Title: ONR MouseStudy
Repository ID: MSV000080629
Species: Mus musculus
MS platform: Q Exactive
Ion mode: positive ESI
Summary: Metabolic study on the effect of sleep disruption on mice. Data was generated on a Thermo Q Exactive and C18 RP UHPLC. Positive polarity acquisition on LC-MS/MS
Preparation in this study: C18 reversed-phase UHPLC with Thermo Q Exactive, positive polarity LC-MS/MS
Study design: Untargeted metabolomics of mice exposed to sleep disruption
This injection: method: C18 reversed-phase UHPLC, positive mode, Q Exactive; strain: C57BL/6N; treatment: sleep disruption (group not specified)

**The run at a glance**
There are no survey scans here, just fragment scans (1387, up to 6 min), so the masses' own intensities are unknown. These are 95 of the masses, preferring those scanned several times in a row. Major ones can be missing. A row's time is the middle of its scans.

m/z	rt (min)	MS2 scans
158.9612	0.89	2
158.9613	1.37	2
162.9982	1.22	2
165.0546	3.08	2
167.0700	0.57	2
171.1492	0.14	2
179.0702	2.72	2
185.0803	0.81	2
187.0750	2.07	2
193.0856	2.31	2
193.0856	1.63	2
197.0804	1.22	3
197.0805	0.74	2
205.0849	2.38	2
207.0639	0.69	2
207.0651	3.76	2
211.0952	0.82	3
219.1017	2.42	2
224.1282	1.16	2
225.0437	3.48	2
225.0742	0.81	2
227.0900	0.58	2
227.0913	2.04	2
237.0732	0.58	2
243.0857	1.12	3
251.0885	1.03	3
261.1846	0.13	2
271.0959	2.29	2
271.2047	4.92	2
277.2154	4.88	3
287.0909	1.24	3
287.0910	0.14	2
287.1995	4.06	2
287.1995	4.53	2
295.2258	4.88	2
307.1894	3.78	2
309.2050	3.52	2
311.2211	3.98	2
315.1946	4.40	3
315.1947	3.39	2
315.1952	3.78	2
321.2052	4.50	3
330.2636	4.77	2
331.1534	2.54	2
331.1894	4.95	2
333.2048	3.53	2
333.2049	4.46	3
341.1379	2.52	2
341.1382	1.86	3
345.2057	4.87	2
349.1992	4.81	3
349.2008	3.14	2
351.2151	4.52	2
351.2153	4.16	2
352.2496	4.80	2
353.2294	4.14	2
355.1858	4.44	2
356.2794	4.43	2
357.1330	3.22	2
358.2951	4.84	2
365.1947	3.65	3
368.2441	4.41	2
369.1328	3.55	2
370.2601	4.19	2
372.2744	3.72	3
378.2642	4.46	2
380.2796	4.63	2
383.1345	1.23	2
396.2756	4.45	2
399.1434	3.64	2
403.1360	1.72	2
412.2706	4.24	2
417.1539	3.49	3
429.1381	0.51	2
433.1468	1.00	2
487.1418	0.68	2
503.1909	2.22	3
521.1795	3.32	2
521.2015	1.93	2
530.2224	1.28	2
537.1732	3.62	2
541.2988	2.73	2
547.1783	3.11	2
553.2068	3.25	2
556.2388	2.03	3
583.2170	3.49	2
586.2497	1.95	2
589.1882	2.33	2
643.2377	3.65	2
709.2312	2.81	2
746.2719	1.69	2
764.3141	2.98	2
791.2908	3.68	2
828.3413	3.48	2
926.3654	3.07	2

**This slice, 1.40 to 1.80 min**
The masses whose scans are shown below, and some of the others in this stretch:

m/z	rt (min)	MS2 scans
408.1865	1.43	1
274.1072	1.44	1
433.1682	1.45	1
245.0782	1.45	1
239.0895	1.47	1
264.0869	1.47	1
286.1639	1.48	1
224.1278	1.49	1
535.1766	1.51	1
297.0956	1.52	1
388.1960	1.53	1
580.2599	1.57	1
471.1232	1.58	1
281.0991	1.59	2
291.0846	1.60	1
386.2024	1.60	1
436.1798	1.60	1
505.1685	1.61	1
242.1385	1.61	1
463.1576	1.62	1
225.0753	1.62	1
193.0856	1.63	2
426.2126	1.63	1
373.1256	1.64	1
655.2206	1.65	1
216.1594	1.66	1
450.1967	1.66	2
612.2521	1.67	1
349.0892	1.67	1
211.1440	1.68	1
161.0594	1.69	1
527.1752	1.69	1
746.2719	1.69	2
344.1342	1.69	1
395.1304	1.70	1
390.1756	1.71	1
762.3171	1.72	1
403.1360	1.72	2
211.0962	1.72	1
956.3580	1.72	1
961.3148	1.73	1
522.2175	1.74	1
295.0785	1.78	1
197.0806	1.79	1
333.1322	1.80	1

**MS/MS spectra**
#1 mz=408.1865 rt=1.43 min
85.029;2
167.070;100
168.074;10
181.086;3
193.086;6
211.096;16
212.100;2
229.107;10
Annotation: Tentatively COc1cc(CC(O)CO)cc(OC)c1OC1OC(CO)C(O)C(O)C1O or a related isomer (C17H26O10, [M+NH4]+).
Peak assignments:
167.070 C9H11O3+
193.086 C11H13O3+
211.096 C11H15O4+
229.107 C11H17O5+

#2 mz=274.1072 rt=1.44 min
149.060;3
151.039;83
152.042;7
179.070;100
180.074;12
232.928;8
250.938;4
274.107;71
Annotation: Tentative formulas, best first: C15H16NO4+, score 0.88. If right, neutral C15H15NO4, [M+H]+. If C15H16NO4+: peaks explained: 179.070 C10H11O3+, 151.039 C8H7O3+.

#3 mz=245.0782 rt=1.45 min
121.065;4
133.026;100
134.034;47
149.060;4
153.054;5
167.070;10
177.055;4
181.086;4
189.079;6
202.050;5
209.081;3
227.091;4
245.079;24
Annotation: Tentative composition C12H14NaO4+.
Peak assignments:
133.026 C6H6NaO2+
153.054 C8H9O3+
167.070 C9H11O3+
245.079 precursor

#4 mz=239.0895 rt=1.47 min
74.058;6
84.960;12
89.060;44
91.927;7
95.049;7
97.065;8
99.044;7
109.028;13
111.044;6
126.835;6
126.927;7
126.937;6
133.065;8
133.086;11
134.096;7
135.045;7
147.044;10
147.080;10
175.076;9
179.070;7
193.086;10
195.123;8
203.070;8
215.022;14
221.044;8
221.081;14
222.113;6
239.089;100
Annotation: Mass differences fit 2 H2O to 203.070, CH2O2 to 193.086. By mass alone: 134.096 C9H12N+, 133.086 C6H13O3+, 111.044 C6H7O2+, 97.065 C6H9O+, 95.049 C6H7O+, 89.060 C4H9O2+. Often a marker: 133.086 (polyethylene glycol unit), 89.060 (polyethylene glycol unit); isomers are possible.

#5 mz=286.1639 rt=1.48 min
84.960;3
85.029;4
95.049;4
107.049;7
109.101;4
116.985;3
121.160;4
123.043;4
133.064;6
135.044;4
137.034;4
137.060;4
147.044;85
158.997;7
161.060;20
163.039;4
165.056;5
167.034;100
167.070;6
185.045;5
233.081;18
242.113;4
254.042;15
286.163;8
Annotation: Tentative composition C14H24NO5+. This spectrum alone may not be enough to confirm it. Some main peaks are unassigned, so the spectrum may be mixed.

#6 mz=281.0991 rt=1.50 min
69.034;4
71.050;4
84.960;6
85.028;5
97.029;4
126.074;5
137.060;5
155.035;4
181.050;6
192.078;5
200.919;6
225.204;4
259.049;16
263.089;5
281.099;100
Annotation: Tentative composition C12H18NaO6+. A better scan would help confirm this.
Peak assignments:
69.034 C4H5O+
71.050 C4H7O+
85.028 C4H5O2+
97.029 C5H5O2+
155.035 C7H7O4+
181.050 C9H9O4+
192.078 C11H12O3+•
263.089 C12H16NaO5+
281.099 precursor

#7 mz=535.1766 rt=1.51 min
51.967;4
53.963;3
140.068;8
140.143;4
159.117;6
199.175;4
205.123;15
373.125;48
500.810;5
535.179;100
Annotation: Tentative composition C24H32NaO12+. A better scan would help confirm this.
Peak assignments:
159.117 C12H15+
205.123 C13H17O2+
373.125 C18H22NaO7+
535.179 precursor

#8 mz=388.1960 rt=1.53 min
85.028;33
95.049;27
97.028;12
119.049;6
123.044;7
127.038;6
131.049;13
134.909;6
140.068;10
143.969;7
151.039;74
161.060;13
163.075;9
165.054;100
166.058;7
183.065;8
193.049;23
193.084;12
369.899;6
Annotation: Tentative formulas, best first: C18H30NO8+, score 0.82. If right, neutral C18H26O8, [M+NH4]+. If C18H30NO8+: fragment formulas: 193.049 C10H9O4+, 183.065 C9H11O4+, 165.054 C9H9O3+, 163.075 C10H11O2+, 161.060 C10H9O2+, 151.039 C8H7O3+, 131.049 C9H7O+, 127.038 C6H7O3+, 123.044 C7H7O2+, 119.049 C8H7O+, 97.028 C5H5O2+, 95.049 C6H7O+, 85.028 C4H5O2+.

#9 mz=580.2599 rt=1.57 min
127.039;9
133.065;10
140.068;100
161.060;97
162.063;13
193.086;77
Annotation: Tentative composition C25H42NO14+.
Possible structures for C25H38O14 [M+NH4]+ (probability):
CCOC1C(O)C(CO)OC(Oc2c(OC)cc(C=CCOC3OC(CO)C(O)C(O)C3O)cc2OC)C1O (in silico), p=0.06
CC(=O)OCC1(O)C(OC(C)=O)CC2C(COC3OC(CO)C(O)C(O)C3O)=COC(OC(=O)CC(C)C)C21, p=0.04
something else, p=0.90
Peak assignments:
127.039 C6H7O3+
133.065 C9H9O+
161.060 C10H9O2+
193.086 C11H13O3+

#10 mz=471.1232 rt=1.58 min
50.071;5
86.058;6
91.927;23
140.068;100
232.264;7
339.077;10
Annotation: Tentative composition C22H24NaO10+. A better scan would help confirm this. Some main peaks are unassigned, so the spectrum may be mixed.

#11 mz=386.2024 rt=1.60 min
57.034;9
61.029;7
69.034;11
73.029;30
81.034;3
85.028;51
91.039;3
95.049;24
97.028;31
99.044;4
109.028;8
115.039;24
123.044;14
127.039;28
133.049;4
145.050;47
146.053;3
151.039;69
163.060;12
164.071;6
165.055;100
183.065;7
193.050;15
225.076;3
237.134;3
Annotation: By mass alone: 115.039 C5H7O3+, 109.028 C6H5O2+, 97.028 C5H5O2+, 95.049 C6H7O+, 85.028 C4H5O2+, 73.029 C3H5O2+, 69.034 C4H5O+, 61.029 C2H5O2+, 57.034 C3H5O+.

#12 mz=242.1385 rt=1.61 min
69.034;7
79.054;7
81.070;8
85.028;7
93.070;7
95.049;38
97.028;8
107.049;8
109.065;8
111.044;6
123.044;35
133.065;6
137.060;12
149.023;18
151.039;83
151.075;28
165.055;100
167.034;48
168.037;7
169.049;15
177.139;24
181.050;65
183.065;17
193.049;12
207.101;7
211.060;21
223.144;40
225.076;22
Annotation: Tentative composition C12H20NO4+. Some main peaks are unassigned, so the spectrum may be mixed.

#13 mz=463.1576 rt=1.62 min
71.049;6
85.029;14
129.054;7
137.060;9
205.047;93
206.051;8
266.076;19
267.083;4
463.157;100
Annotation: Tentatively COc1cc(C(O)C(CO)Oc2c(OC)cc(C(O)C(O)CO)cc2OC)ccc1O (C21H28O10, [M+Na]+).
Possible structures for C21H28O10 [M+Na]+ (probability):
COc1cc(C(O)C(CO)Oc2c(OC)cc(C(O)C(O)CO)cc2OC)ccc1O, p=0.56
something else, p=0.44
Peak assignments:
71.049 C4H7O+
85.029 C4H5O2+
129.054 C6H9O3+
205.047 C9H10NaO4+
266.076 C11H15NaO6+•
267.083 C11H16NaO6+
463.157 precursor

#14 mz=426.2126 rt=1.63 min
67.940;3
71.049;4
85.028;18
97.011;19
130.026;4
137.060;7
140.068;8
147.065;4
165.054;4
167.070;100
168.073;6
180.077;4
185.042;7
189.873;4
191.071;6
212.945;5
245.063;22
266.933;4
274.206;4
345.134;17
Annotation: Tentative composition C22H28N5O4+.
Peak assignments:
71.049 C4H7O+
85.028 C4H5O2+
147.065 C6H11O4+
165.054 C9H9O3+
167.070 C9H11O3+
180.077 C8H10N3O2+
191.071 C11H11O3+
345.134 C20H17N4O2+

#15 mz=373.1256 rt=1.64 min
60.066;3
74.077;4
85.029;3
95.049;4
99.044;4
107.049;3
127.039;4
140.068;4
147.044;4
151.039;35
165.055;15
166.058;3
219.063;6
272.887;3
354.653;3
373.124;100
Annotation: By mass alone: 99.044 C5H7O2+, 95.049 C6H7O+, 85.029 C4H5O2+.

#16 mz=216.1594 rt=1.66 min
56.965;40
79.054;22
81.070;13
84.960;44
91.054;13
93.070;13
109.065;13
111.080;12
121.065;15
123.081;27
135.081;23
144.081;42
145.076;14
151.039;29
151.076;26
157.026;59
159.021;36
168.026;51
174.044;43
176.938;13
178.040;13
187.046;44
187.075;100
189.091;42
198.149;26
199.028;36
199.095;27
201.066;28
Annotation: Tentative composition C11H22NO3+. Some main peaks are unassigned, so the spectrum may be mixed.

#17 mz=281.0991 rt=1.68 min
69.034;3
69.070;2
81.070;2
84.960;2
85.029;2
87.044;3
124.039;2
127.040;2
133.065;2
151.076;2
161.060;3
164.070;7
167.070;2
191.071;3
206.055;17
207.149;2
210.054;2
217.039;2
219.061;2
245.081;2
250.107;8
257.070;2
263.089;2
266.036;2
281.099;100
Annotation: Tentative composition C12H18NaO6+.
Peak assignments:
69.034 C4H5O+
69.070 C5H9+
81.070 C6H9+
85.029 C4H5O2+
87.044 C4H7O2+
127.040 C6H7O3+
133.065 C9H9O+
151.076 C9H11O2+
161.060 C10H9O2+
167.070 C9H11O3+
191.071 C11H11O3+
206.055 C9H11NaO4+•
263.089 C12H16NaO5+
281.099 precursor

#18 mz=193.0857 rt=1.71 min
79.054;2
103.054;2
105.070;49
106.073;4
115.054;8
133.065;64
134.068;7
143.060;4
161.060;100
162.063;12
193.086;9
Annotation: Ion formula C11H13O3+; adduct and structure open. Likely class: Phenols.
Peak assignments:
105.070 C8H9+
115.054 C9H7+
133.065 C9H9O+
161.060 C10H9O2+
193.086 precursor

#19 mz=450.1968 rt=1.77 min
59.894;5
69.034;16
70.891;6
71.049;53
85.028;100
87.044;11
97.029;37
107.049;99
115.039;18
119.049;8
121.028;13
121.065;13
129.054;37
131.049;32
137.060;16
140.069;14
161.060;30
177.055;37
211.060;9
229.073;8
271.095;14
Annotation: Likely formula C19H28O11 ([M+NH4]+, ion C19H32NO11+).
Peak assignments:
69.034 C4H5O+
71.049 C4H7O+
85.028 C4H5O2+
87.044 C4H7O2+
97.029 C5H5O2+
107.049 C7H7O+
115.039 C5H7O3+
119.049 C8H7O+
121.028 C7H5O2+
121.065 C8H9O+
129.054 C6H9O3+
131.049 C9H7O+
161.060 C10H9O2+
177.055 C10H9O3+
211.060 C10H11O5+
271.095 C16H15O4+

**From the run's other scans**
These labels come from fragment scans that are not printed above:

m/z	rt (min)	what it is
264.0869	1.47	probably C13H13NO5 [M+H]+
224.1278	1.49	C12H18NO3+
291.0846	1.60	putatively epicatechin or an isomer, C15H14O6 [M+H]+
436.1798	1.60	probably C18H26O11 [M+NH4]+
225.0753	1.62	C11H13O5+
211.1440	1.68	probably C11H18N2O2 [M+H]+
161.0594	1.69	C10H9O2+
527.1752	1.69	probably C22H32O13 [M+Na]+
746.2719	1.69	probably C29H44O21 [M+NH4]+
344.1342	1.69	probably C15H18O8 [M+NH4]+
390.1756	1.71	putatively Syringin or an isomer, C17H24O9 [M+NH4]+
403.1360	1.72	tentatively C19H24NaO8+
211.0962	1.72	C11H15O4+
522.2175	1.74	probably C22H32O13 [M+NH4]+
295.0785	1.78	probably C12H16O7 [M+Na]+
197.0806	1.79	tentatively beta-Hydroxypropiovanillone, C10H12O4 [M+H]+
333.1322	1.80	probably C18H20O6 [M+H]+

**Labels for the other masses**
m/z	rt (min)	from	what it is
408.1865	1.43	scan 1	tentatively COc1cc(CC(O)CO)cc(OC)c1OC1OC(CO)C(O)C(O)C1O or an isomer, C17H26O10 [M+NH4]+
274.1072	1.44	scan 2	unknown
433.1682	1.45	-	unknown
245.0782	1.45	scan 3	tentatively C12H14NaO4+
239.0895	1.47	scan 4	unknown
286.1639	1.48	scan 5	tentatively C14H24NO5+ (the spectrum may be mixed)
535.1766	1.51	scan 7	tentatively C24H32NaO12+
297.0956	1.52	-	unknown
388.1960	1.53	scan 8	unknown
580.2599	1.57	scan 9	tentatively C25H42NO14+
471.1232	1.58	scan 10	tentatively C22H24NaO10+ (the spectrum may be mixed)
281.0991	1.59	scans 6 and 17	tentatively C12H18NaO6+
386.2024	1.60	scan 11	unknown
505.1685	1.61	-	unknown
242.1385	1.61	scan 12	tentatively C12H20NO4+ (the spectrum may be mixed)
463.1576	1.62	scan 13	tentatively COc1cc(C(O)C(CO)Oc2c(OC)cc(C(O)C(O)CO)cc2OC)ccc1O, C21H28O10 [M+Na]+
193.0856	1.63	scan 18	C11H13O3+
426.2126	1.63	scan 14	tentatively C22H28N5O4+
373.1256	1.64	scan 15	unknown
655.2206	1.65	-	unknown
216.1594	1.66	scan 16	tentatively C11H22NO3+ (the spectrum may be mixed)
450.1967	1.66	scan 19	probably C19H28O11 [M+NH4]+
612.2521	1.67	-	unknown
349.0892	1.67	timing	probably [M+Na]+ of the molecule that gives 344.1342 (C15H18O8)
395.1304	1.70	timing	probably [M+Na]+ of the molecule that gives 390.1756 (putatively Syringin or an isomer)
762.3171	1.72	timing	probably [2M+NH4]+ of the molecule that gives 390.1756 (putatively Syringin or an isomer)
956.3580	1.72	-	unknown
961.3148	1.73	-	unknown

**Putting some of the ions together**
- At 1.69 min, 2 masses probably come from one molecule, C15H18O8: 344.1342 [M+NH4]+ and 349.0892 [M+Na]+.
- At 1.71 min, 3 masses probably come from one molecule, putatively Syringin or an isomer (C17H24O9): 390.1756 [M+NH4]+, 395.1304 [M+Na]+ and 762.3171 [2M+NH4]+.